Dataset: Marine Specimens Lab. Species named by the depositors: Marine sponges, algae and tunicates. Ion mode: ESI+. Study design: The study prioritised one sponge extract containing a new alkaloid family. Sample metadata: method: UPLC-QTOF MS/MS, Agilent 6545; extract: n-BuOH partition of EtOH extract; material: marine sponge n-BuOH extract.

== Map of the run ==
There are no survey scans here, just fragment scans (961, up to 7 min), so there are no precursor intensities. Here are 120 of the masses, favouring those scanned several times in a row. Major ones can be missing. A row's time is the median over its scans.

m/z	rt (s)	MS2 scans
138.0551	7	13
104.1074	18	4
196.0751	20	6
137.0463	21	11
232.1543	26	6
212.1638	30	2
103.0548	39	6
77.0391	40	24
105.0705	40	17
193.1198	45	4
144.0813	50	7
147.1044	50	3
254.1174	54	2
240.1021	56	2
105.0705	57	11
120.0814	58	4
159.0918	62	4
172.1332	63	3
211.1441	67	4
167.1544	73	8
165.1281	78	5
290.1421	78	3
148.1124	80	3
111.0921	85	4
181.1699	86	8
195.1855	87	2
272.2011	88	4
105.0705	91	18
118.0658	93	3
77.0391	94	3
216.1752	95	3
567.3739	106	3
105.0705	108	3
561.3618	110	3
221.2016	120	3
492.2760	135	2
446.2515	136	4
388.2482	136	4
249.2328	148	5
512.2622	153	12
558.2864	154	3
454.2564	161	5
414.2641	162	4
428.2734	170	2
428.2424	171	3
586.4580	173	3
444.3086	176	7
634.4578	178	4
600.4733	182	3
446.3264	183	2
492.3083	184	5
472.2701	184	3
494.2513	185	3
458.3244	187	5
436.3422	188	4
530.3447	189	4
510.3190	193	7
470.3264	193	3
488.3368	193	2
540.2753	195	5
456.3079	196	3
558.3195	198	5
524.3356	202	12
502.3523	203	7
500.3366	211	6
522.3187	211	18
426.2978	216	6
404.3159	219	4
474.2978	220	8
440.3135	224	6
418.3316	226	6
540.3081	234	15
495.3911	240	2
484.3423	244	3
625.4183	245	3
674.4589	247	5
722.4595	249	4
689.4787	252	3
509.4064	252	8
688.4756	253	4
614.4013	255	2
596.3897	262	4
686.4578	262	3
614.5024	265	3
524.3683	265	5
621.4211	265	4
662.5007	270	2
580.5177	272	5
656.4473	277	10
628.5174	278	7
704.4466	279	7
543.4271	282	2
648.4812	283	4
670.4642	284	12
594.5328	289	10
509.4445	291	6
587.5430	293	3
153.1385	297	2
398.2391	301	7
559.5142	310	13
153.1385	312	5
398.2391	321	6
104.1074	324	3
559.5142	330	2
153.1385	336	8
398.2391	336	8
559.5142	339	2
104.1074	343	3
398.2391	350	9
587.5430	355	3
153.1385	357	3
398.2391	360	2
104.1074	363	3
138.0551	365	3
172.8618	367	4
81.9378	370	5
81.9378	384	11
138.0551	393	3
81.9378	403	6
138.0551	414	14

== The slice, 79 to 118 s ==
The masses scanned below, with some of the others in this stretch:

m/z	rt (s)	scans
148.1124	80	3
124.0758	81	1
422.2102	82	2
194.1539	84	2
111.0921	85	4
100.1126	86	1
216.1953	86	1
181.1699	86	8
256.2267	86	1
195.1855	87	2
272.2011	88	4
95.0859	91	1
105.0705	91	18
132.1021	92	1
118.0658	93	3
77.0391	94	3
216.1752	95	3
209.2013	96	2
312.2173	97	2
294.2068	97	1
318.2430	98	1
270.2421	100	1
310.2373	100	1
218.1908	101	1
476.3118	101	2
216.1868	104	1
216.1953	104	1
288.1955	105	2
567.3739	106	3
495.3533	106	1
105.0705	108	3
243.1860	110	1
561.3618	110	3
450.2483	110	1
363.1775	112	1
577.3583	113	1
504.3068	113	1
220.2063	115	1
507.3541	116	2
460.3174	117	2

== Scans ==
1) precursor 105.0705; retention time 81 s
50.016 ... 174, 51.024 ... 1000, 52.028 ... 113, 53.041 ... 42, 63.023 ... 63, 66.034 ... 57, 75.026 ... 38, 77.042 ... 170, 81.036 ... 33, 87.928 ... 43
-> Tentative composition C8H9+. Possibly formed in the source.

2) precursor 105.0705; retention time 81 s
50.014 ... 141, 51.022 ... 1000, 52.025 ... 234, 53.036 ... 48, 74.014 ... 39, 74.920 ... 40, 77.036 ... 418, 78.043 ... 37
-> Tentative composition C8H9+. Possibly formed in the source.

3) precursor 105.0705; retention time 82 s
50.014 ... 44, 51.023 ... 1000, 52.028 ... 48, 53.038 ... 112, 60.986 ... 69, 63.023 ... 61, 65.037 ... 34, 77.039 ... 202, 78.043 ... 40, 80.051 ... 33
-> Ion formula C8H9+; adduct and structure open.

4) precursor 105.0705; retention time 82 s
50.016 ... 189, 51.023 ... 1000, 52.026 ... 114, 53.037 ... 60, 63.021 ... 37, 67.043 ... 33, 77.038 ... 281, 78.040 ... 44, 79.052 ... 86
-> Tentative composition C8H9+. Possibly formed in the source.

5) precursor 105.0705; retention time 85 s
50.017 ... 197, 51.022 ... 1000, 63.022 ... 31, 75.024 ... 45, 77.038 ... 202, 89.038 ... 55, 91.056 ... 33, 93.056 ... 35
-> Ion formula C8H9+; adduct and structure open.

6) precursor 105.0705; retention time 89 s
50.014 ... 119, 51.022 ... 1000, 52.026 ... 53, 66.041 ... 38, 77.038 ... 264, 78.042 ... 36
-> Ion formula C8H9+; adduct and structure open.

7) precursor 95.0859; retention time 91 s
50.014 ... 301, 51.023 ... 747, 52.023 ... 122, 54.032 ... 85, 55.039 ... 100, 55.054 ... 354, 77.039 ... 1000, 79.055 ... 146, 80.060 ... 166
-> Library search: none. No formula scored well. By mass alone: 79.055 C6H7+, 55.054 C4H7+, 51.023 C4H3+.

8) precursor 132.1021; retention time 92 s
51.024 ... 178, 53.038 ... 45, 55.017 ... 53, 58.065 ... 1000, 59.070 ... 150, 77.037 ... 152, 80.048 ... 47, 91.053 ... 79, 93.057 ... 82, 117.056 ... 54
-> C6H14NO2+; most likely C6H13NO2 as [M+H]+. No structure assigned.
Structure candidates, most likely first:
- Alanine betaine, CC(C(=O)[O-])[N+](C)(C)C as [M+H]+: 32%
- (2-methoxy-2-oxoethyl)-trimethylazanium, COC(=O)C[N+](C)(C)C as [M]+: 7%
- Beta-alanine betaine, C[N+](C)(C)CCC(=O)[O-] as [M+H]+: 4%
- (3-hydroxy-2-oxopropyl)-trimethylazanium, C[N+](C)(C)CC(=O)CO as [M]+: 4%
- other: 53%

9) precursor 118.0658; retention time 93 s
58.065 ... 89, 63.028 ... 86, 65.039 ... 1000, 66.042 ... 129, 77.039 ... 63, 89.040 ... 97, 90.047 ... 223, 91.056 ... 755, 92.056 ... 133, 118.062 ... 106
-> Assigned product ions: 77.039 C6H5+, 65.039 C5H5+. Ion formula C8H8N+; adduct and structure open.

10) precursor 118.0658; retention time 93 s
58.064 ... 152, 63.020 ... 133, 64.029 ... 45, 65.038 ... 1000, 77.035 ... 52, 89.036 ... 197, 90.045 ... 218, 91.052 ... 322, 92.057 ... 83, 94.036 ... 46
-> Ion formula C8H8N+; adduct and structure open. This scan alone may not settle the call.

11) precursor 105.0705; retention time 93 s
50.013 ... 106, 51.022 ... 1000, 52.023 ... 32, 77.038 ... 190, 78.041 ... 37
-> Ion formula C8H9+; adduct and structure open. This scan alone may not settle the call.

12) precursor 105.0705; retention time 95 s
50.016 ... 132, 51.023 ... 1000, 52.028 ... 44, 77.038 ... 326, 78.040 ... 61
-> Ion formula C8H9+; adduct and structure open. This scan alone may not settle the call.

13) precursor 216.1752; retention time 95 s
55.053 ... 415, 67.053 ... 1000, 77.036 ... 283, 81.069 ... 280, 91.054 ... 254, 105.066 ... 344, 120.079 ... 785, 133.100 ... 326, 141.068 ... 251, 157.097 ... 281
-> Fragment formulas: 120.079 C8H10N+, 55.053 C4H7+. Tentative composition C15H22N+. Much of the strong signal is not assigned to this ion.

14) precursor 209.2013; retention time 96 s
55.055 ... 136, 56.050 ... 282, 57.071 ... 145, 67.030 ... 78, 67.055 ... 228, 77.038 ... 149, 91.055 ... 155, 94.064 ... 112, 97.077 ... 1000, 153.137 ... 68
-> Peaks explained: 97.077 C5H9N2+, 67.055 C5H7+, 56.050 C3H6N+. C13H25N2+; most likely C13H24N2 as [M+H]+. No structure assigned.

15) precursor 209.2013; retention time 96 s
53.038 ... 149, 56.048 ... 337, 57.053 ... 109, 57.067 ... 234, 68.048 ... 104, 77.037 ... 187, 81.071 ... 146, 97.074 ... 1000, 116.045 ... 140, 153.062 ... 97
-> Assigned product ions: 81.071 C6H9+, 68.048 C4H6N+, 56.048 C3H6N+, 53.038 C4H5+. C13H25N2+; most likely C13H24N2 as [M+H]+. No structure assigned. Much of the strong signal is not assigned to this ion.

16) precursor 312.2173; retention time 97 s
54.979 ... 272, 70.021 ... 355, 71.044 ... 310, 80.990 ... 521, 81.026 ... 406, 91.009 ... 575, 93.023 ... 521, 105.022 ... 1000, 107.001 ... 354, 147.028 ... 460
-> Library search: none. No formula scored well.

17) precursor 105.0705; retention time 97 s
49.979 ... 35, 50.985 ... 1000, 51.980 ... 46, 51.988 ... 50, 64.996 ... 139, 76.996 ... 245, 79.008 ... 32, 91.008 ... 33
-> Ion formula C8H9+; adduct and structure open. This scan alone may not settle the call. Much of the strong signal is not assigned to this ion.

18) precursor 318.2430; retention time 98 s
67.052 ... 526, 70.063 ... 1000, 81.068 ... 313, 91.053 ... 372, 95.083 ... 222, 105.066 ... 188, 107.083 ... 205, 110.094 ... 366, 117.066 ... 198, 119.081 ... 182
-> Tentative composition C20H32NO2+. Much of the strong signal is not assigned to this ion.

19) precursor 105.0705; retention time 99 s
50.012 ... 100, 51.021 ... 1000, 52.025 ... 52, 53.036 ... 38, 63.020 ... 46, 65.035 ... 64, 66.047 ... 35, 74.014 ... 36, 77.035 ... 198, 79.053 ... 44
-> Tentative composition C8H9+. Possibly formed in the source. Much of the strong signal is not assigned to this ion.

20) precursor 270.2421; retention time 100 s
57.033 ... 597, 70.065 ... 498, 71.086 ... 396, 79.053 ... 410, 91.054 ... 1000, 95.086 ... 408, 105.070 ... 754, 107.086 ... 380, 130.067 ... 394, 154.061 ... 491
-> Tentative composition C16H32NO2+. Much of the strong signal is not assigned to this ion.

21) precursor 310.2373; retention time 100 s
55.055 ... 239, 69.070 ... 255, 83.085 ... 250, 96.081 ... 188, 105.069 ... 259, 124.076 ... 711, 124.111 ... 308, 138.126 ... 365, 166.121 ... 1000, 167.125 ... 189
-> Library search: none. No formula scored well. By mass alone: 96.081 C6H10N+, 83.085 C6H11+, 69.070 C5H9+, 55.055 C4H7+.

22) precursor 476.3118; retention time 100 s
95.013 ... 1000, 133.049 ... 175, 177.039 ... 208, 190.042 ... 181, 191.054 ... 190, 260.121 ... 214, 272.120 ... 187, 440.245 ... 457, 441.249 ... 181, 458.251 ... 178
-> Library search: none. No formula scored well. By mass alone: 95.013 C5H3O2+.

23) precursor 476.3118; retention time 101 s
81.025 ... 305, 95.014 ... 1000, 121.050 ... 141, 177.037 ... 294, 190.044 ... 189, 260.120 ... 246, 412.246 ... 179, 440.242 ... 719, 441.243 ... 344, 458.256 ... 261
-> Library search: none. No formula scored well. By mass alone: 95.014 C5H3O2+.

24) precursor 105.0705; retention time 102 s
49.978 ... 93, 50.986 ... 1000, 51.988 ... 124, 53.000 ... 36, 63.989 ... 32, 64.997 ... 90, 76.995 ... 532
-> Ion formula C8H9+; adduct and structure open. This scan alone may not settle the call. Much of the strong signal is not assigned to this ion.

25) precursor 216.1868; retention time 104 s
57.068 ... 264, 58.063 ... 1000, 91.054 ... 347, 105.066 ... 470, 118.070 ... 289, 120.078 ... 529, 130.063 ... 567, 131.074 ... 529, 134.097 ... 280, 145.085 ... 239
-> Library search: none. No formula scored well.

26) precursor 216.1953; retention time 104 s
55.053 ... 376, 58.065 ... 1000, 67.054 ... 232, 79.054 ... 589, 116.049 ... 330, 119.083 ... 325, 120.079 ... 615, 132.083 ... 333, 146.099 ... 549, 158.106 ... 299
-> C12H26NO2+; most likely C12H25NO2 as [M+H]+. No structure assigned. Much of the strong signal is not assigned to this ion.

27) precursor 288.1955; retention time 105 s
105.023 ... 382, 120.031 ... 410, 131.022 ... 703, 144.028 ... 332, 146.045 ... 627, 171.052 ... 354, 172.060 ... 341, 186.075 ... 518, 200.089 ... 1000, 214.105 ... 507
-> Tentative composition C18H26NO2+. This scan alone may not settle the call. Much of the strong signal is not assigned to this ion.

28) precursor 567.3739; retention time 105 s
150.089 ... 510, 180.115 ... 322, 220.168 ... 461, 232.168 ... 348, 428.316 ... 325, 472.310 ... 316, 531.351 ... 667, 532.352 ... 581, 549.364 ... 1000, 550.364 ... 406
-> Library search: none. No formula scored well. Losses from the precursor: H2O to 549.364, 2 H2O to 531.351.

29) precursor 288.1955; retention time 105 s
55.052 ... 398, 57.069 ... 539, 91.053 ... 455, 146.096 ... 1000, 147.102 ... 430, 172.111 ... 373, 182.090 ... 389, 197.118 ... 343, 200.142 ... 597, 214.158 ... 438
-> Tentative composition C18H26NO2+.

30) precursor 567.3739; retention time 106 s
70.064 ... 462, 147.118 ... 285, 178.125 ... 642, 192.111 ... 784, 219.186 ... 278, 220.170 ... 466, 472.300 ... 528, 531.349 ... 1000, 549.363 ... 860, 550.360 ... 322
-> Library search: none. No formula scored well. Losses from the precursor: H2O to 549.363. By mass alone: 147.118 C11H15+, 70.064 C4H8N+. Commonly read as 70.064 (proline immonium), though other structures fit.

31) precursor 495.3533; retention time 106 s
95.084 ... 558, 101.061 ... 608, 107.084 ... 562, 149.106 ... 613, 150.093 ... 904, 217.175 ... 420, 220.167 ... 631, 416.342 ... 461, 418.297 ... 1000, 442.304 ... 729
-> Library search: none. No formula scored well. By mass alone: 101.061 C5H9O2+.

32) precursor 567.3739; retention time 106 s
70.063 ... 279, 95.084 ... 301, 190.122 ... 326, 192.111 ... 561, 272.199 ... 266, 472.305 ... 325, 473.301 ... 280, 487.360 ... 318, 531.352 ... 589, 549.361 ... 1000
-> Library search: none. No formula scored well. Losses from the precursor: 2 H2O to 531.352.

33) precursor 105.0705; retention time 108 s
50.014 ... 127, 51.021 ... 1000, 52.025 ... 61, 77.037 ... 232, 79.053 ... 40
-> Ion formula C8H9+; adduct and structure open. This scan alone may not settle the call. Much of the strong signal is not assigned to this ion.

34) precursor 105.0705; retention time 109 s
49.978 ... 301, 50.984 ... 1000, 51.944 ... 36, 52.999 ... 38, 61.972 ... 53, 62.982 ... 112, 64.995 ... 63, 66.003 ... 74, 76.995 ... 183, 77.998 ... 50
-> Ion formula C8H9+; adduct and structure open. This scan alone may not settle the call. Much of the strong signal is not assigned to this ion.

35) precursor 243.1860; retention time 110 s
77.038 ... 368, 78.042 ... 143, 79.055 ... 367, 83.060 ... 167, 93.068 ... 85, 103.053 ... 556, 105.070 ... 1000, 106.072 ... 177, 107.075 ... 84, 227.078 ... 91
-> Tentative composition C16H23N2+.

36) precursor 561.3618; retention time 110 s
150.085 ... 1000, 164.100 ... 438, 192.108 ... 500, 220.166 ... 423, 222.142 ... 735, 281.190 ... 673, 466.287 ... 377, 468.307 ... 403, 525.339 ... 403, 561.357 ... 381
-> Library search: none. No formula scored well. Losses from the precursor: 2 H2O to 525.339.

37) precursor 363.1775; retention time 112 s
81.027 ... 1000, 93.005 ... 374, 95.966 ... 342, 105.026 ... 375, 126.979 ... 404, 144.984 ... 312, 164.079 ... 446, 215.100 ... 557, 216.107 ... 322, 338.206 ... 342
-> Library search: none. No formula scored well.

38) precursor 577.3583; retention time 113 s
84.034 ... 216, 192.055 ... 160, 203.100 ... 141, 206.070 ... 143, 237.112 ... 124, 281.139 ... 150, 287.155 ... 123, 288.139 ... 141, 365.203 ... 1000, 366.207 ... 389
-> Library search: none. No formula scored well.

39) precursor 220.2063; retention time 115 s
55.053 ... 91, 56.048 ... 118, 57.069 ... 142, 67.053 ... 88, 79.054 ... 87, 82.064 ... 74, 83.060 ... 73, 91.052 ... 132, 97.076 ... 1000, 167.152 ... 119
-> Tentative composition C15H26N+. Much of the strong signal is not assigned to this ion.

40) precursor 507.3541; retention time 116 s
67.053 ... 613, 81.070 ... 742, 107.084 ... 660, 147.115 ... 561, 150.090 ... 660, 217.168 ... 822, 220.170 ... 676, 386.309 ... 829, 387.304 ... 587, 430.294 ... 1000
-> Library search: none. No formula scored well. By mass alone: 81.070 C6H9+.

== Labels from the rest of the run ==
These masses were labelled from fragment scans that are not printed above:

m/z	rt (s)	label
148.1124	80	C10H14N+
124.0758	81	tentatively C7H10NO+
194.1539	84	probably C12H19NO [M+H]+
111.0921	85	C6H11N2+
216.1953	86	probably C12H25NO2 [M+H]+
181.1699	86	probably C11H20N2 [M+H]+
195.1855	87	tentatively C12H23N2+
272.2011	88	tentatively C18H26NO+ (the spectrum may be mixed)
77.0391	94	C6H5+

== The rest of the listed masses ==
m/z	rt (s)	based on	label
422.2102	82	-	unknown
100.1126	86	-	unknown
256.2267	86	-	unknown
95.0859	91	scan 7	unknown
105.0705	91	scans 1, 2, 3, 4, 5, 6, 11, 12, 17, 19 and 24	tentatively C8H9+
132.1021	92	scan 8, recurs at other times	probably C6H13NO2 [M+H]+ (perhaps background, or a peak's tail)
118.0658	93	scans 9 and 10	C8H8N+
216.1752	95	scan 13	tentatively C15H22N+ (the spectrum may be mixed)
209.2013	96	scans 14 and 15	probably C13H24N2 [M+H]+
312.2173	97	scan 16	unknown
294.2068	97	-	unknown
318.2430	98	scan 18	tentatively C20H32NO2+ (the spectrum may be mixed)
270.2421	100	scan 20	tentatively C16H32NO2+ (the spectrum may be mixed)
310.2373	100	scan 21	unknown
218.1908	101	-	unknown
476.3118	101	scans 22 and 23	unknown
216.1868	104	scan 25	unknown
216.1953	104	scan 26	probably C12H25NO2 [M+H]+ (the spectrum may be mixed)
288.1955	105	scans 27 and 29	tentatively C18H26NO2+ (the spectrum may be mixed)
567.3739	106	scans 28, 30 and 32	unknown
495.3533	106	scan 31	unknown
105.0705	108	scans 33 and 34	probably C8H9+ (the spectrum may be mixed)
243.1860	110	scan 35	tentatively C16H23N2+
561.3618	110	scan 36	unknown
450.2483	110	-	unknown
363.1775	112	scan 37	unknown
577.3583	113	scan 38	unknown
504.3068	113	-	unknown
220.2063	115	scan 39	tentatively C15H26N+ (the spectrum may be mixed)
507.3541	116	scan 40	unknown
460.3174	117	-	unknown